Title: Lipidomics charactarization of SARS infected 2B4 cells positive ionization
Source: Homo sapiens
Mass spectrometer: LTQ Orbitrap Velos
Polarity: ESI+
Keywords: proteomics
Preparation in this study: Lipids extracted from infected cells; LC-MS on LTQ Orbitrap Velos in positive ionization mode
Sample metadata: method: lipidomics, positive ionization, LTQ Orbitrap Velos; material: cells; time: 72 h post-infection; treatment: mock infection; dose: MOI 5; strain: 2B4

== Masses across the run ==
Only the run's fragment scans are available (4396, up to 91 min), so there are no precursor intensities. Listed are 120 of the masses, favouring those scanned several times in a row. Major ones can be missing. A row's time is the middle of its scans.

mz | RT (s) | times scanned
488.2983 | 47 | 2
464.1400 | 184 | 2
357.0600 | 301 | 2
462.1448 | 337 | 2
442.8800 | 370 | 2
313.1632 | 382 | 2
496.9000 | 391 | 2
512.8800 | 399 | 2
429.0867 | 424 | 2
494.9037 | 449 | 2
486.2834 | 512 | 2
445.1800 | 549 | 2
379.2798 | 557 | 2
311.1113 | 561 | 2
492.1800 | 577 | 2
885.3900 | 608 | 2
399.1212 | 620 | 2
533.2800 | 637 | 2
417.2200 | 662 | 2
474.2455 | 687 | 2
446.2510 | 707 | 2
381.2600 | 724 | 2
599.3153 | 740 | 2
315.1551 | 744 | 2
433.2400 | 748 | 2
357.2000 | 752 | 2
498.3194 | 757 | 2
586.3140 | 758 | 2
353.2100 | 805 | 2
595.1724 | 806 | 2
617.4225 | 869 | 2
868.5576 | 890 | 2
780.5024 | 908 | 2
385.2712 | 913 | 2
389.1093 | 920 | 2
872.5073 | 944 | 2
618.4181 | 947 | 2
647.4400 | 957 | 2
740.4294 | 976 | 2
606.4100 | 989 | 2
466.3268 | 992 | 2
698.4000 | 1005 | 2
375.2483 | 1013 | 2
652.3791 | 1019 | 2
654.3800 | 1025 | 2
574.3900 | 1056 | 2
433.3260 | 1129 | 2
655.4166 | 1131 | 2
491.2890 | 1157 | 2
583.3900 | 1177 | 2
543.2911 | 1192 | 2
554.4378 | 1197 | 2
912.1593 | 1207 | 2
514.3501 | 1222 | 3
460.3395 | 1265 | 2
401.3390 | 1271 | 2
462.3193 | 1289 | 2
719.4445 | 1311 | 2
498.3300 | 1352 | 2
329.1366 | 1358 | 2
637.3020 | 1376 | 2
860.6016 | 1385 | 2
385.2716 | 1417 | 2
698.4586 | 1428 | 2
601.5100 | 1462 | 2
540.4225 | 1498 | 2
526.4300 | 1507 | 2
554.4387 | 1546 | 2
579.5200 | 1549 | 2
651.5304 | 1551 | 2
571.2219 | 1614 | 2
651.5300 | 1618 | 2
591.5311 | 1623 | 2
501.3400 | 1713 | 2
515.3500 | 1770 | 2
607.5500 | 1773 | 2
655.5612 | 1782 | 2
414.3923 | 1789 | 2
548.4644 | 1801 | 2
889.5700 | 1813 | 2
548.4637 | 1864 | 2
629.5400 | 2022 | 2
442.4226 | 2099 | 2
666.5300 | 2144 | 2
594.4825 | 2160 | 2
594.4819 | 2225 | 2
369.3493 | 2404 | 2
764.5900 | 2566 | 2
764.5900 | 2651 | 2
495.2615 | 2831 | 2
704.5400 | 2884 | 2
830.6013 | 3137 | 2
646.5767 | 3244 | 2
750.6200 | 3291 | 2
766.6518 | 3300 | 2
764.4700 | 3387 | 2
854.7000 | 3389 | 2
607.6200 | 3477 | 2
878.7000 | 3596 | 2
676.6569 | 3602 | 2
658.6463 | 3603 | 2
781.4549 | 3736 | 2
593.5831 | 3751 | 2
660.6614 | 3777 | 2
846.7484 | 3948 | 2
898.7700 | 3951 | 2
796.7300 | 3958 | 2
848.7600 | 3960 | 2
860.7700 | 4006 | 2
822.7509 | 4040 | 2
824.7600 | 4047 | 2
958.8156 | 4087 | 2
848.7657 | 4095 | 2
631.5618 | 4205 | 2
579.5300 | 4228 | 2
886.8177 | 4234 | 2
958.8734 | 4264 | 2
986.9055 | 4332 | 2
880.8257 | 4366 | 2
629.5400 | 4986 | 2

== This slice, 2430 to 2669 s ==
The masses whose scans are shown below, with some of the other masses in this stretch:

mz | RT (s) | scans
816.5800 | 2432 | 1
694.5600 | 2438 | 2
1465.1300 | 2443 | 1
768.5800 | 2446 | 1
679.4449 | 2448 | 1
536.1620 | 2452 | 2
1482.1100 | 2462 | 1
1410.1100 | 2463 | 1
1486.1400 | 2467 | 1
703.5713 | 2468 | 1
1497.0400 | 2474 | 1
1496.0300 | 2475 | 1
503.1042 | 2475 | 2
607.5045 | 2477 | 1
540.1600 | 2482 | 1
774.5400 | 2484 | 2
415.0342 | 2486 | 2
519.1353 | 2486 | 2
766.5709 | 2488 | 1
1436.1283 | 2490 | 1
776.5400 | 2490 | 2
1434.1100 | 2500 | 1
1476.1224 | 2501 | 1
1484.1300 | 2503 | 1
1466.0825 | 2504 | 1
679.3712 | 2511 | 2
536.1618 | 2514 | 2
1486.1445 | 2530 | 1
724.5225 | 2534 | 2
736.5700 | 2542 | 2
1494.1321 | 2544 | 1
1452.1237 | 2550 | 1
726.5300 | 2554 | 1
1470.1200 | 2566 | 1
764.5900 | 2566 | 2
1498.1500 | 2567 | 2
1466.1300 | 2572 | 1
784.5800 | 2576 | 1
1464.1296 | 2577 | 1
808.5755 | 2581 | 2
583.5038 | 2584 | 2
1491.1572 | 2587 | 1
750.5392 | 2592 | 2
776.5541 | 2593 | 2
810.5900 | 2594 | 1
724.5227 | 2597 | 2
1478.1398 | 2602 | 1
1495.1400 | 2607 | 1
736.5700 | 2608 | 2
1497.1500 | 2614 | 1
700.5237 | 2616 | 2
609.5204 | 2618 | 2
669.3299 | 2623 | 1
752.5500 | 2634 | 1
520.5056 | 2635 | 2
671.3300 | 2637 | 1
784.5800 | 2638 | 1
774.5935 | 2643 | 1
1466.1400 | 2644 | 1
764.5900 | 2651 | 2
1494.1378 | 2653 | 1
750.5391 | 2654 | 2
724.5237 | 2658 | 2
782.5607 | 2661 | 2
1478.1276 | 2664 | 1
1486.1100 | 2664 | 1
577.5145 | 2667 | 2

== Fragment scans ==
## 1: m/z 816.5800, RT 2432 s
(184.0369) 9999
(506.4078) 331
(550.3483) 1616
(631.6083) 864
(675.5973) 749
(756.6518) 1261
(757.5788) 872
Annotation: A weak lead: PC O-38:5, C46H84NO7P, [M+Na]+. This ion alone may not settle the call.

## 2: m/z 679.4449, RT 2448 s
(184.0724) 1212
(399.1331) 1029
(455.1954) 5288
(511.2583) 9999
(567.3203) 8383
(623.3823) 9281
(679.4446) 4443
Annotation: C42H64O5P+; most likely C42H63O5P as [M+H]+. No structure assigned. Class: Organic phosphoric acids and derivatives.
Peak assignments:
- 679.4446 C42H64O5P+ (precursor)
- 623.3823 C38H56O5P+
- 567.3203 C34H48O5P+
- 511.2583 C30H40O5P+
- 455.1954 C26H32O5P+
- 399.1331 C22H24O5P+

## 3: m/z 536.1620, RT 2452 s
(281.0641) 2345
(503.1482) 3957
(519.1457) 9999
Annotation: Reads as siloxane background ion. A better scan would help confirm this.

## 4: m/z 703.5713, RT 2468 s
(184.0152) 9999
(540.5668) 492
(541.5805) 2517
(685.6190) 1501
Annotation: Best ion formula, uncertain: C39H80N2O6P+. A better scan would help confirm this.
Peak assignments:
- 540.5668 C35H74NO2+
- 184.0152 C7H7NO3P+

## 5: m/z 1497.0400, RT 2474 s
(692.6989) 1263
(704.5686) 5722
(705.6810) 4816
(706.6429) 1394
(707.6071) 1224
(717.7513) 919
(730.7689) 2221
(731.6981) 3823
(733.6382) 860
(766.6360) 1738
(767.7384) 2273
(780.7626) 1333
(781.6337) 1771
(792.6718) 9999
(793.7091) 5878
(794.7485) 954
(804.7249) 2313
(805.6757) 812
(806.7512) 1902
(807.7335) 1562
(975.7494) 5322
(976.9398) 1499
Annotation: Best ion formula, uncertain: C83H152NO17P2+. A better scan would help confirm this. Some main peaks are unassigned, so the spectrum may be mixed.

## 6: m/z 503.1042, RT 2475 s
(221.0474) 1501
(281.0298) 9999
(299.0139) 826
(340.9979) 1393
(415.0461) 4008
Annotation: Reads as siloxane background ion. A better scan would help confirm this.

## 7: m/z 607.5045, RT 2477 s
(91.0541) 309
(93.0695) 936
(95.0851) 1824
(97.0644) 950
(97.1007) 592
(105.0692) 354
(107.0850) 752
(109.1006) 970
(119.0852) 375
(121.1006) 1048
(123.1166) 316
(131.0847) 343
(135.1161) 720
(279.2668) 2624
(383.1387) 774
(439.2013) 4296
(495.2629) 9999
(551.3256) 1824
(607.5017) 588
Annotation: Fragments with one fitting formula: 135.1161 C10H15+, 121.1006 C9H13+, 109.1006 C8H13+, 107.0850 C8H11+, 97.1007 C7H13+, 97.0644 C6H9O+, 95.0851 C7H11+, 93.0695 C7H9+. Formula: undetermined. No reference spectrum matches.

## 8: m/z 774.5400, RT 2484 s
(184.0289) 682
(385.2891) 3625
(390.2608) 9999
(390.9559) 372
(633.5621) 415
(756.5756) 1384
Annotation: Composition C45H77NO7P+; not identified further. Class: Glycerophospholipids. A better scan would help confirm this.
Peak assignments:
- 390.2608 C23H36NO4+

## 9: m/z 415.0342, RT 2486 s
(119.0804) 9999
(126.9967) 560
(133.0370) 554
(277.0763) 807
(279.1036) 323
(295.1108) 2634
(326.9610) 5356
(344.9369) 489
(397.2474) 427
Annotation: Fragments with one fitting formula: 119.0804 C4H11N2O2+. Formula candidates: C16H16ClN2O7S+, score 0.19. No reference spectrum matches.

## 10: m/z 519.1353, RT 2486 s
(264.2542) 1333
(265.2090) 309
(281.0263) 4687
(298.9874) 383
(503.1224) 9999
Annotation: Reads as siloxane background ion. A better scan would help confirm this.

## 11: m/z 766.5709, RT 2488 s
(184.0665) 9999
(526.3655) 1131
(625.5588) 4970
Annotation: Best ion formula, uncertain: C44H81NO7P+.

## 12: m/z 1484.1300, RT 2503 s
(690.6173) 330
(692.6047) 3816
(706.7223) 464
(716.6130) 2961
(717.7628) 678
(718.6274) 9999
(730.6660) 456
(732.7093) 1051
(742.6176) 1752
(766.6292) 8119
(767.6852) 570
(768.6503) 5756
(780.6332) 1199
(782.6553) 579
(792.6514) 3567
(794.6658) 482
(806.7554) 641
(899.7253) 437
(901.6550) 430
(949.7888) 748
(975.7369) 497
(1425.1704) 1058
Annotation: Best ion formula, uncertain: C84H161N2O14P2+. This ion alone may not settle the call. Some main peaks are unassigned, so the spectrum may be mixed.

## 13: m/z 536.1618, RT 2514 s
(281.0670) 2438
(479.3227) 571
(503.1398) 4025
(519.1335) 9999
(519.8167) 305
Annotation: Reads as siloxane background ion. A better scan would help confirm this.

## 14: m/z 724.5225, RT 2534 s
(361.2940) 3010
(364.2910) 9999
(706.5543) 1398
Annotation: Composition C41H75NO7P+; not identified further. A better scan would help confirm this.

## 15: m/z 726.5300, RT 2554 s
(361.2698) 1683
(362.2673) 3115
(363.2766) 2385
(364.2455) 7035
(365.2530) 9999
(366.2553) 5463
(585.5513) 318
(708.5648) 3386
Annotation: Best ion formula, uncertain: C41H75NO7P+. The selected precursor is its M+2 isotope peak.

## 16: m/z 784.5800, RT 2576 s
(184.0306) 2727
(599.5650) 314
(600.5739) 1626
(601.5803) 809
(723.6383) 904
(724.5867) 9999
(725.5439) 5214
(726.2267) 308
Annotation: Best ion formula, uncertain: C44H83NO8P+. A better scan would help confirm this.

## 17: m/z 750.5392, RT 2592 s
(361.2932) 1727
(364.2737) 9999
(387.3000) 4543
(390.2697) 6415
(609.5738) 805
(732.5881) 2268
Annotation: Best ion formula, uncertain: C43H77NO7P+. Class: Glycerophospholipids.
Peak assignments:
- 387.3000 C22H44O3P+

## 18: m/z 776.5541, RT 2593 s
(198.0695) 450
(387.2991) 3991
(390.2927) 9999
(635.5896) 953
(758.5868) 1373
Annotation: Composition C45H79NO7P+; not identified further. A better scan would help confirm this.

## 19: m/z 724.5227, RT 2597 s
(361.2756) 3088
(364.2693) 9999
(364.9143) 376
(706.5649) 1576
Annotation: Best ion formula, uncertain: C41H75NO7P+.

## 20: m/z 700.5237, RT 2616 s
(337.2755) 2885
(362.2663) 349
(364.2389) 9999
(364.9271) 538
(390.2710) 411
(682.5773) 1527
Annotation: Composition C39H75NO7P+; not identified further. Class: Glycerophospholipids. A better scan would help confirm this.
Peak assignments:
- 337.2755 C24H35N+•

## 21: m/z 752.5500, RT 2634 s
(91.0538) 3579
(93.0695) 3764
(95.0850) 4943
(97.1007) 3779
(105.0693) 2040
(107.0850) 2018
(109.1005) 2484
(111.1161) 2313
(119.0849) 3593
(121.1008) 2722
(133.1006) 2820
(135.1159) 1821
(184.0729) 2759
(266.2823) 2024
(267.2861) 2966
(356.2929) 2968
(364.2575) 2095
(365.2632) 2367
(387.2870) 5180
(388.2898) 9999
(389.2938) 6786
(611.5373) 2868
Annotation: Fragments with one fitting formula: 135.1159 C10H15+, 133.1006 C10H13+, 121.1008 C9H13+, 119.0849 C9H11+, 111.1161 C8H15+, 109.1005 C8H13+, 107.0850 C8H11+, 105.0693 C8H9+, 97.1007 C7H13+, 95.0850 C7H11+, 93.0695 C7H9+, 91.0538 C7H7+. Formula: undetermined. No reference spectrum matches.

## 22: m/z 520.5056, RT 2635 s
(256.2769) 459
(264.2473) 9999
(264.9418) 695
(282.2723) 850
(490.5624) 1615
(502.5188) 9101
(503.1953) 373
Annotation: Composition C34H66NO2+; not identified further. A better scan would help confirm this. Some main peaks are unassigned, so the spectrum may be mixed.

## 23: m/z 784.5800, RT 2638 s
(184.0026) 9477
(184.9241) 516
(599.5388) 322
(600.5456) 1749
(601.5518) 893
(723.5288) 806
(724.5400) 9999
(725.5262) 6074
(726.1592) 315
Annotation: Best ion formula, uncertain: C44H83NO8P+.

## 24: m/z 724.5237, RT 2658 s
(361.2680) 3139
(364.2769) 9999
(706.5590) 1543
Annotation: Best ion formula, uncertain: C41H75NO7P+. A better scan would help confirm this.

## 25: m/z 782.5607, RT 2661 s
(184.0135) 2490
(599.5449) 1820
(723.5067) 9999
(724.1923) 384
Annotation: Composition C42H82NNaO8P+; not identified further. A better scan would help confirm this. Some main peaks are unassigned, so the spectrum may be mixed.

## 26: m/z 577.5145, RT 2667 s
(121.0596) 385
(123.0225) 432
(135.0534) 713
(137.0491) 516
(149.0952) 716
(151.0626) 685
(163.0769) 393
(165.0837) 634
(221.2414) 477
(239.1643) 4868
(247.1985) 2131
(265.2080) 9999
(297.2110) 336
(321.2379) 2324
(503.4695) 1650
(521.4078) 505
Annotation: Composition C37H69O4+; not identified further. A better scan would help confirm this.

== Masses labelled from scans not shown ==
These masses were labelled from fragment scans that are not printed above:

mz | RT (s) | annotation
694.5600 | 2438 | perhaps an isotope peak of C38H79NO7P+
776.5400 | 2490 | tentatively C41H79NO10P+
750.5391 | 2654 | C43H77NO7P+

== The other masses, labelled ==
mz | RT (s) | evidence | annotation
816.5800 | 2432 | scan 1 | tentatively PC O-38:5, C46H84NO7P [M+Na]+
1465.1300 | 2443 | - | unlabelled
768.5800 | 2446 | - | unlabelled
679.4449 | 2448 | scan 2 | probably C42H63O5P [M+H]+
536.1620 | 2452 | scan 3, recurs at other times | probably a siloxane background ion (perhaps background, or a peak's tail)
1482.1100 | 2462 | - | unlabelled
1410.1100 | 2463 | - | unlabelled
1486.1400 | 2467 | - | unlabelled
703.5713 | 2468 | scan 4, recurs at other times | tentatively C39H80N2O6P+ (perhaps background, or a peak's tail)
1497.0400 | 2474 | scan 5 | tentatively C83H152NO17P2+ (the spectrum may be mixed)
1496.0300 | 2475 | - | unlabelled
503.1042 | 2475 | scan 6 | probably a siloxane background ion
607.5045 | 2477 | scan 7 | unlabelled
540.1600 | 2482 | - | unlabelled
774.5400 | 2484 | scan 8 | probably C45H77NO7P+
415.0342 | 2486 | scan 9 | unlabelled
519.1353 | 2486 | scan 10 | probably a siloxane background ion
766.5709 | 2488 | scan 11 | tentatively C44H81NO7P+
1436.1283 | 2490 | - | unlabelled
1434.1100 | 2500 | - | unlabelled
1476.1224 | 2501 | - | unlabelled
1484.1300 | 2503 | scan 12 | tentatively C84H161N2O14P2+ (the spectrum may be mixed)
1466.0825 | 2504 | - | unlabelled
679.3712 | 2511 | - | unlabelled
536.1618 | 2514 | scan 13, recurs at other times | probably a siloxane background ion (perhaps background, or a peak's tail)
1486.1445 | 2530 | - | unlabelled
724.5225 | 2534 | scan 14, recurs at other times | probably C41H75NO7P+ (perhaps background, or a peak's tail)
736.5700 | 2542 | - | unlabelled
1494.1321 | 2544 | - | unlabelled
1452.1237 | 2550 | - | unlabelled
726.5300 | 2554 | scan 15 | perhaps an isotope peak of C41H75NO7P+
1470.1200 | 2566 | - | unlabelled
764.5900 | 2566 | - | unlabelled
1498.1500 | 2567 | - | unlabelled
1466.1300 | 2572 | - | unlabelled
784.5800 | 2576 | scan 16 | tentatively C44H83NO8P+
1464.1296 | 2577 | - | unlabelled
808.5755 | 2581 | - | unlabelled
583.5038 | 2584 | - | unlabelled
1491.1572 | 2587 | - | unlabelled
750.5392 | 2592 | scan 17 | tentatively C43H77NO7P+
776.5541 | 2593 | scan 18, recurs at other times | probably C45H79NO7P+ (perhaps background, or a peak's tail)
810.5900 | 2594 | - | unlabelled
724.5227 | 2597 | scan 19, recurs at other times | tentatively C41H75NO7P+ (perhaps background, or a peak's tail)
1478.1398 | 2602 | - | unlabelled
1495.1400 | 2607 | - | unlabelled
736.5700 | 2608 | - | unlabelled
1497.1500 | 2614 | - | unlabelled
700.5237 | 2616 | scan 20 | probably C39H75NO7P+
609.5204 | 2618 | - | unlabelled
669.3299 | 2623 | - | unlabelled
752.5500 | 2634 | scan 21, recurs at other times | unlabelled (perhaps background, or a peak's tail)
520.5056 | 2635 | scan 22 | probably C34H66NO2+ (the spectrum may be mixed)
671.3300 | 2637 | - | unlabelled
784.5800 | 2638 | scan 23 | tentatively C44H83NO8P+
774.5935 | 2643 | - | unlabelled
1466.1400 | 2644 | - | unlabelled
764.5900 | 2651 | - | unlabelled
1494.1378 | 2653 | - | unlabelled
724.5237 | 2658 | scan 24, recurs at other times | tentatively C41H75NO7P+ (perhaps background, or a peak's tail)
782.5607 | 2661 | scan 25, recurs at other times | probably C42H82NNaO8P+ (the spectrum may be mixed) (perhaps background, or a peak's tail)
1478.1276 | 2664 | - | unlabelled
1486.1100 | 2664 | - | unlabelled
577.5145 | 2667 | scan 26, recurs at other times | probably C37H69O4+ (perhaps background, or a peak's tail)